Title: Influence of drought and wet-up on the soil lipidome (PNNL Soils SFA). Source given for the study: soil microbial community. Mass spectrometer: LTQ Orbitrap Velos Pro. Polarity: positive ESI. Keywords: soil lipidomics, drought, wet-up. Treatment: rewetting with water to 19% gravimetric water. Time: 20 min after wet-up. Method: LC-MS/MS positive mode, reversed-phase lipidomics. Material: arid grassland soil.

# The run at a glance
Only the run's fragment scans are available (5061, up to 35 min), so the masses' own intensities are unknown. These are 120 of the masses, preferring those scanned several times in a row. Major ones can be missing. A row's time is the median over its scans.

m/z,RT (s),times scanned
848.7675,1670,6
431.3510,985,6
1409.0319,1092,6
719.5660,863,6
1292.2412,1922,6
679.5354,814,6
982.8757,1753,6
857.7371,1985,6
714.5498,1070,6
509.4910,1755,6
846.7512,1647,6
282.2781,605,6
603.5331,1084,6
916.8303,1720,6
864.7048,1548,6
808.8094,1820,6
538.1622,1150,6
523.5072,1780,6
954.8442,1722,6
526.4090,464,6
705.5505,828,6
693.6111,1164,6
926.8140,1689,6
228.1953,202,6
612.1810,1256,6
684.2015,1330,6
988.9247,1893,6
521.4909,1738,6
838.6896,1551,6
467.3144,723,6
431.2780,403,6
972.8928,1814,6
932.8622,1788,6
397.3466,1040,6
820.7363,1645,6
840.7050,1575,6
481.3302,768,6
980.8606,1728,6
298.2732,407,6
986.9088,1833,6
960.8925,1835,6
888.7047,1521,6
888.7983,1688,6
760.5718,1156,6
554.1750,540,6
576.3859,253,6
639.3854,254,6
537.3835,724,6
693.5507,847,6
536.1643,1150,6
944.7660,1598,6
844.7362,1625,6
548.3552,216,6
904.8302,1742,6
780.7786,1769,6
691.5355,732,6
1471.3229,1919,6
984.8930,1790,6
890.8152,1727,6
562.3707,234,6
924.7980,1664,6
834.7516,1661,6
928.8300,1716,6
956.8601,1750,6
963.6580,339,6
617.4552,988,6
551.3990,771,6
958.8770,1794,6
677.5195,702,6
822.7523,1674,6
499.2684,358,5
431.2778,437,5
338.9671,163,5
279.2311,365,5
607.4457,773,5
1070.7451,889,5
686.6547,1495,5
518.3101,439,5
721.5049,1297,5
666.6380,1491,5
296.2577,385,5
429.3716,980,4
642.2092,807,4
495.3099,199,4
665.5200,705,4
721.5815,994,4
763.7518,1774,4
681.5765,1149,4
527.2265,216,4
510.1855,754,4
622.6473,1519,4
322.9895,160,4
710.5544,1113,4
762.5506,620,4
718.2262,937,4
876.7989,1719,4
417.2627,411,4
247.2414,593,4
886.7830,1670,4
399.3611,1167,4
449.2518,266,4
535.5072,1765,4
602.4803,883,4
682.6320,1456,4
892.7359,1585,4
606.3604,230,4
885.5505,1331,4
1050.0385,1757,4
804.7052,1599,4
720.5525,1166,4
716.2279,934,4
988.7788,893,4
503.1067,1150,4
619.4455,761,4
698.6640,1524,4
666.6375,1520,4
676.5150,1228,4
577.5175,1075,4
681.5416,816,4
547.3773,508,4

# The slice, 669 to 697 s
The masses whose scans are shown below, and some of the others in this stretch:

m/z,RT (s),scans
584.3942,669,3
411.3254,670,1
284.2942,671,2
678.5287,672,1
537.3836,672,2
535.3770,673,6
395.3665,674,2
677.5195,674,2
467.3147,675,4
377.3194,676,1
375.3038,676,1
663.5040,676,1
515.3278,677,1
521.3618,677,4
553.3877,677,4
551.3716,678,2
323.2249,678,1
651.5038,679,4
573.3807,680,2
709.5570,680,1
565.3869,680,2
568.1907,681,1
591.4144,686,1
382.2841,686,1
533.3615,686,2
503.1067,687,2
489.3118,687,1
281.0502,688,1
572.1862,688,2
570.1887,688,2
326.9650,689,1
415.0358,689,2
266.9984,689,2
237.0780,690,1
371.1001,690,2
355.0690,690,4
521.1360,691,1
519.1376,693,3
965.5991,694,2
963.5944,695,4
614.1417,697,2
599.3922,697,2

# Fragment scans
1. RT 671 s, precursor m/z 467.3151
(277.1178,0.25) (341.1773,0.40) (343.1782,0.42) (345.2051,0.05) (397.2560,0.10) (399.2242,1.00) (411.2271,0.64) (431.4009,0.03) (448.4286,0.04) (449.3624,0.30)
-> Best ion formula, uncertain: C30H43O4+. This scan alone may not settle the call. Some main peaks are unassigned, so the spectrum may be mixed.

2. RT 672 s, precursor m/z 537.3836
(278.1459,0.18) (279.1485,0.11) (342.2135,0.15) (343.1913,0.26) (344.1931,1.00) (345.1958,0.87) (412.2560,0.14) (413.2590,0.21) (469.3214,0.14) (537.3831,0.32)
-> Best ion formula, uncertain: C35H51O4+. What was isolated is the M+2 isotope of that ion.

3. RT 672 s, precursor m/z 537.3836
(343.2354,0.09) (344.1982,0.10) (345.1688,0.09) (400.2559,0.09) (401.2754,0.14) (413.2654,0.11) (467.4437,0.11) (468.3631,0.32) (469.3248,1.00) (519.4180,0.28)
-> Best ion formula, uncertain: C35H51O4+. What was isolated is the M+2 isotope of that ion.

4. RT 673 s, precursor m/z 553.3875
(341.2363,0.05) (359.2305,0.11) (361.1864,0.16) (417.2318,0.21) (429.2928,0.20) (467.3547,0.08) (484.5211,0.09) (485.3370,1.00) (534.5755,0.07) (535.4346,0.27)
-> The ion is C35H53O5+. This scan alone may not settle the call.

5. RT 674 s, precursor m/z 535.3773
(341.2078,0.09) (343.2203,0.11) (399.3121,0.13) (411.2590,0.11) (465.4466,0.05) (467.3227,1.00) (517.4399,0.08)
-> Best ion formula, uncertain: C35H51O4+. This scan alone may not settle the call. Some main peaks are unassigned, so the spectrum may be mixed.

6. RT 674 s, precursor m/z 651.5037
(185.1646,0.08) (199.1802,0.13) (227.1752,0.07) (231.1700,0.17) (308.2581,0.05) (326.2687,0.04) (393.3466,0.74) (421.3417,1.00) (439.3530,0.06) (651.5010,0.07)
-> Best ion formula, uncertain: C36H67N4O6+.
Peaks:
- 185.1646 C10H21N2O+
- 199.1802 C11H23N2O+
- 227.1752 C12H23N2O2+
- 231.1700 C11H23N2O3+
- 308.2581 C19H34NO2+
- 326.2687 C19H36NO3+
- 393.3466 C24H45N2O2+
- 421.3417 C25H45N2O3+
- 439.3530 C25H47N2O4+
- 651.5010 C36H67N4O6+ precursor

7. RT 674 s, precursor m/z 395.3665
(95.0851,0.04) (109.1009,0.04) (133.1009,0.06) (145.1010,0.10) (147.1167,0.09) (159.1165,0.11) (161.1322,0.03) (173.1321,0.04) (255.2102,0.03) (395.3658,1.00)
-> Best ion formula, uncertain: C29H47+.
Peaks:
- 95.0851 C7H11+
- 109.1009 C8H13+
- 133.1009 C10H13+
- 145.1010 C11H13+
- 147.1167 C11H15+
- 159.1165 C12H15+
- 161.1322 C12H17+
- 173.1321 C13H17+
- 255.2102 C19H27+
- 395.3658 C29H47+ precursor
Ranked candidates:
- Ikshusterol, CCC(CCC(C)C1CCC2C3C(O)C=C4CC(O)CCC4(C)C3CCC12C)C(C)C as [M+H-2H2O]+, p=0.19
- Stigmast-4-ene-3,6-diol, CCC(CCC(C)C1CCC2C3CC(O)C4=CC(O)CCC4(C)C3CCC12C)C(C)C as [M+H-2H2O]+, p=0.04
- CCC(CCC(C)C1CCC2C3C=CC4=CC=CCC4(C)C3CCC12C)C(C)C as [M+H]+, p=0.04
- not listed, p=0.73

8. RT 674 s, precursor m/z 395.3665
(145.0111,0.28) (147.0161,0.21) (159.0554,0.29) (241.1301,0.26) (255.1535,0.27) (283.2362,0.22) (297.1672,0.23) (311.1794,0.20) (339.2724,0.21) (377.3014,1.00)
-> Best ion formula, uncertain: C29H47+. This scan alone may not settle the call. Some main peaks are unassigned, so the spectrum may be mixed.

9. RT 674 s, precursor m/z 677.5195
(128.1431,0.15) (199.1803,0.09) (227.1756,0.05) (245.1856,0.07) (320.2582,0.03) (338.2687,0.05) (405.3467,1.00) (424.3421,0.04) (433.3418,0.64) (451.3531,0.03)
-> Fragments with one fitting formula: 128.1431 C8H18N+. Tentative formulas, best first: C36H74N2O7P+, score 0.16.

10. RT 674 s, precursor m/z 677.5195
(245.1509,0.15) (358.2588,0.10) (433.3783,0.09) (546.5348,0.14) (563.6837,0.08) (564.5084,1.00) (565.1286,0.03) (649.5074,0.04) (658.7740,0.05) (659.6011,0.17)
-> Likely inorganic or metal-containing ion.

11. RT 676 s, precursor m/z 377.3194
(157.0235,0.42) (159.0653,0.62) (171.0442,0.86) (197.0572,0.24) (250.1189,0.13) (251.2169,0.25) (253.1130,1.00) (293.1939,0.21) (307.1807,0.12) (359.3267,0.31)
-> The ion is C28H41+. This scan alone may not settle the call. Some main peaks are unassigned, so the spectrum may be mixed.

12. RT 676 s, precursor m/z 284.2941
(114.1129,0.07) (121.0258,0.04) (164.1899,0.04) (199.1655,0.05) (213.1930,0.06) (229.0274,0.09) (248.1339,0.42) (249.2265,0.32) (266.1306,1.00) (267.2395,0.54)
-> Best ion formula, uncertain: C18H38NO+. Some main peaks are unassigned, so the spectrum may be mixed.

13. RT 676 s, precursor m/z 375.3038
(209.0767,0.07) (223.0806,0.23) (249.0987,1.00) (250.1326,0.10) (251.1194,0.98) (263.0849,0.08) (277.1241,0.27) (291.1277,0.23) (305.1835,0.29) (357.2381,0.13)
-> The ion is C28H39+. This scan alone may not settle the call. Some main peaks are unassigned, so the spectrum may be mixed.

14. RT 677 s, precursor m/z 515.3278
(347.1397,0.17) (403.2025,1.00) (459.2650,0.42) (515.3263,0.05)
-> Ion C31H48O4P+, likely [M+H]+ of C31H47O4P; structure open.
Peaks:
- 347.1397 C19H24O4P+
- 403.2025 C23H32O4P+
- 459.2650 C27H40O4P+ (loss of C4H8)
- 515.3263 C31H48O4P+ precursor

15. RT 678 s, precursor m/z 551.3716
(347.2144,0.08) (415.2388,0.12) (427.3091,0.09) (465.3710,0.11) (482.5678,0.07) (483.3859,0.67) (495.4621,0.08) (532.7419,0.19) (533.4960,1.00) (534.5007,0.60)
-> The ion is C35H51O5+. This scan alone may not settle the call. Some main peaks are unassigned, so the spectrum may be mixed.

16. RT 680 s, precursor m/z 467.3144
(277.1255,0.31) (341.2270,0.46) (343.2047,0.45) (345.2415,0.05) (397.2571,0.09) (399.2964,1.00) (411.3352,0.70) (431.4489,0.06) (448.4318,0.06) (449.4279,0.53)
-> Best ion formula, uncertain: C30H43O4+. This scan alone may not settle the call. Some main peaks are unassigned, so the spectrum may be mixed.

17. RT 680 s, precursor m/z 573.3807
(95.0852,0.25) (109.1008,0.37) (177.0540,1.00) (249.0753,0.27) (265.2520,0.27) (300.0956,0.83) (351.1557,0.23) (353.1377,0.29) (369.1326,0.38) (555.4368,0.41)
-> Fragments with one fitting formula: 109.1008 C8H13+, 95.0852 C7H11+.

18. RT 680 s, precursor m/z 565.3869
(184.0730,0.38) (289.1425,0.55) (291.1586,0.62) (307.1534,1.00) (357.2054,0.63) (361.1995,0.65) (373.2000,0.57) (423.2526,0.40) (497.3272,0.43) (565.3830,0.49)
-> Tentative formulas, best first: C36H53O5+, score 0.79. Assuming C36H53O5+: assigned product ions: 423.2526 C27H35O4+, 373.2000 C22H29O5+, 361.1995 C21H29O5+, 357.2054 C22H29O4+, 307.1534 C17H23O5+, 291.1586 C17H23O4+, 289.1425 C17H21O4+.

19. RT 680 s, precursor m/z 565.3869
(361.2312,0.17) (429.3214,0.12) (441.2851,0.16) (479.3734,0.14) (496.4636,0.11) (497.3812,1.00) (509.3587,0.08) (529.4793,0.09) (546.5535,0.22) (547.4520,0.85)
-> Best ion formula, uncertain: C36H53O5+. This scan alone may not settle the call. Some main peaks are unassigned, so the spectrum may be mixed.

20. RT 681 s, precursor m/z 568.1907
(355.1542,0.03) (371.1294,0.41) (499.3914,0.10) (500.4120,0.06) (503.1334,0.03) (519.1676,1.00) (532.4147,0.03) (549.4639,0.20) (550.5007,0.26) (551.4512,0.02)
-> Likely siloxane background ion. This scan alone may not settle the call.

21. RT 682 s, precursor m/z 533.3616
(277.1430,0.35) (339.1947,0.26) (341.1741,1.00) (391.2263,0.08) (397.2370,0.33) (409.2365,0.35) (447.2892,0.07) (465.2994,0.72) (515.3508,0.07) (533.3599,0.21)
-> Best ion formula, uncertain: C35H49O4+.
Peaks:
- 277.1430 C16H21O4+
- 339.1947 C22H27O3+
- 341.1741 C21H25O4+
- 391.2263 C26H31O3+
- 397.2370 C25H33O4+
- 409.2365 C26H33O4+
- 447.2892 C30H39O3+ (loss of C5H10O)
- 465.2994 C30H41O4+ (loss of C5H8)
- 515.3508 C35H47O3+ (loss of H2O)
- 533.3599 C35H49O4+ precursor

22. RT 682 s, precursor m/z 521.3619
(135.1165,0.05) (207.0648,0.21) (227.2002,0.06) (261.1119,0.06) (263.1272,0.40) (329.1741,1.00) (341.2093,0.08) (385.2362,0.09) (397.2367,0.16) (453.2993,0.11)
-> Precursor loses C5H8 to 453.2993. Tentative formulas, best first: C34H49O4+, score 0.72. Assuming C34H49O4+: fragment formulas: 453.2993 C29H41O4+, 397.2367 C25H33O4+, 385.2362 C24H33O4+, 341.2093 C22H29O3+, 329.1741 C20H25O4+, 263.1272 C15H19O4+, 261.1119 C15H17O4+, 227.2002 C14H27O2+, 207.0648 C11H11O4+, 135.1165 C10H15+.

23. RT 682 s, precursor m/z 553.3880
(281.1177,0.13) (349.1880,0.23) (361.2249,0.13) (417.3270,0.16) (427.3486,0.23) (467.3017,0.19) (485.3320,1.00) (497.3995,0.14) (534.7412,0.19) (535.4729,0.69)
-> The ion is C35H53O5+. This scan alone may not settle the call. Some main peaks are unassigned, so the spectrum may be mixed.

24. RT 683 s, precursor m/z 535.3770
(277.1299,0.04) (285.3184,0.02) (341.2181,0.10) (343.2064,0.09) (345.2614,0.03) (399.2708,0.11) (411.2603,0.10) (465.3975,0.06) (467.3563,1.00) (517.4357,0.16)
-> Best ion formula, uncertain: C35H51O4+. This scan alone may not settle the call.

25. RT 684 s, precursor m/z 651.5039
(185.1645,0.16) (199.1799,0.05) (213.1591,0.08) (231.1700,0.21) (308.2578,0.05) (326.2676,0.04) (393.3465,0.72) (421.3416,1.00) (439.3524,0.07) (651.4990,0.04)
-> Best ion formula, uncertain: C36H67N4O6+.
Peaks:
- 185.1645 C10H21N2O+
- 199.1799 C11H23N2O+
- 213.1591 C11H21N2O2+
- 231.1700 C11H23N2O3+
- 308.2578 C19H34NO2+
- 326.2676 C19H36NO3+
- 393.3465 C24H45N2O2+
- 421.3416 C25H45N2O3+
- 439.3524 C25H47N2O4+
- 651.4990 C36H67N4O6+ precursor

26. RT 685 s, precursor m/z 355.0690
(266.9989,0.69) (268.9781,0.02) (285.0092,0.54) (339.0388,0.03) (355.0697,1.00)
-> Likely siloxane background ion.

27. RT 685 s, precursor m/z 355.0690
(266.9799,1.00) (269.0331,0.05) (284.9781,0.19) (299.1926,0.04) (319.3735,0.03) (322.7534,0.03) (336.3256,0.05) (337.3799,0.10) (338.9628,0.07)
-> Likely inorganic or metal-containing ion. This scan alone may not settle the call.

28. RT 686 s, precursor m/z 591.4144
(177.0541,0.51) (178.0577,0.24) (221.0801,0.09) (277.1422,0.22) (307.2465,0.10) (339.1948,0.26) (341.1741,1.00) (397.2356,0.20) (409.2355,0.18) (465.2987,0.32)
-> Tentative formulas, best first: C37H55N2O4+, score 0.23.

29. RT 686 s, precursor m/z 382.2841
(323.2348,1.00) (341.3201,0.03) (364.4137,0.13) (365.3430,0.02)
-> Ion C24H36N3O+, likely [M+H]+ of C24H35N3O; structure open.
Ranked candidates for C24H35N3O [M+H]+:
- CC1(C)C2CCC3CC=CC4C(=O)C(CCCCC5CCNC(N)=N5)=C(C2)C341 (in silico), p=0.13
- not listed, p=0.87

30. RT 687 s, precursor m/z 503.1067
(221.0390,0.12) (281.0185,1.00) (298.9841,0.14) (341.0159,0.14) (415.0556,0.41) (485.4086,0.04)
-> Likely siloxane background ion. This scan alone may not settle the call.

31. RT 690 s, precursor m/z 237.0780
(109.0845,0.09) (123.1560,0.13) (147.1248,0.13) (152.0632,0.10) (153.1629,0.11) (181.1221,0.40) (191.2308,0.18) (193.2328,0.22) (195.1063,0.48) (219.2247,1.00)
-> Unassigned.

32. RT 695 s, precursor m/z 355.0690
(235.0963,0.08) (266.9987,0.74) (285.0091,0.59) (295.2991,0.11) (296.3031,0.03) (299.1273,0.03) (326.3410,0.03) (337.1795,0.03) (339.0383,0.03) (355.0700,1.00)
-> Likely siloxane background ion.

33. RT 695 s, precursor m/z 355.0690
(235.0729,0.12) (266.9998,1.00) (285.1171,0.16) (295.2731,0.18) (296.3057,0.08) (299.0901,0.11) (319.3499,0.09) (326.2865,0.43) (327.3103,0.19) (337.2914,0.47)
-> Likely siloxane background ion. This scan alone may not settle the call.

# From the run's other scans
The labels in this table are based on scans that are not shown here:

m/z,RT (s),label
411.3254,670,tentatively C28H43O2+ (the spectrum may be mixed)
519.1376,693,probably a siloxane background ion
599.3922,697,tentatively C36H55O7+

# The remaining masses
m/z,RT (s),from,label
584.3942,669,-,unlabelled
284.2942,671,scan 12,tentatively C18H38NO+ (the spectrum may be mixed)
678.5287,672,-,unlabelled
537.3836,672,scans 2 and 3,perhaps an isotope peak of C35H51O4+
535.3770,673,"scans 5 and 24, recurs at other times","tentatively C35H51O4+ (the spectrum may be mixed) (perhaps background, or a peak's tail)"
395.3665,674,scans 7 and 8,tentatively C29H47+
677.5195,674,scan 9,unlabelled
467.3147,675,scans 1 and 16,tentatively C30H43O4+ (the spectrum may be mixed)
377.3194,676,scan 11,probably C28H41+ (the spectrum may be mixed)
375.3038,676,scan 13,probably C28H39+ (the spectrum may be mixed)
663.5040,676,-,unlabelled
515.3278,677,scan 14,probably C31H47O4P [M+H]+
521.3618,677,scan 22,unlabelled
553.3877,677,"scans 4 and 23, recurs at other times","probably C35H53O5+ (perhaps background, or a peak's tail)"
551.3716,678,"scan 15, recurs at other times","probably C35H51O5+ (the spectrum may be mixed) (perhaps background, or a peak's tail)"
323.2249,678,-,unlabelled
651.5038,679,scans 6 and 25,tentatively C36H67N4O6+
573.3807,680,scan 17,unlabelled
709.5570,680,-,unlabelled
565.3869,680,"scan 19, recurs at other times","tentatively C36H53O5+ (the spectrum may be mixed) (perhaps background, or a peak's tail)"
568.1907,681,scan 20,probably a siloxane background ion
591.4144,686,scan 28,unlabelled
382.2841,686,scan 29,probably C24H35N3O [M+H]+
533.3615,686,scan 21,tentatively C35H49O4+
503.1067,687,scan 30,probably a siloxane background ion
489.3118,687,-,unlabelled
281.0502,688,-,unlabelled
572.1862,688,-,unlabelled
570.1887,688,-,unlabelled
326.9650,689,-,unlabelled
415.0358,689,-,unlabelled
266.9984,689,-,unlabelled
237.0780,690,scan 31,unlabelled
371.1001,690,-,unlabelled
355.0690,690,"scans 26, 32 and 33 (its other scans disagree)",probably a siloxane background ion
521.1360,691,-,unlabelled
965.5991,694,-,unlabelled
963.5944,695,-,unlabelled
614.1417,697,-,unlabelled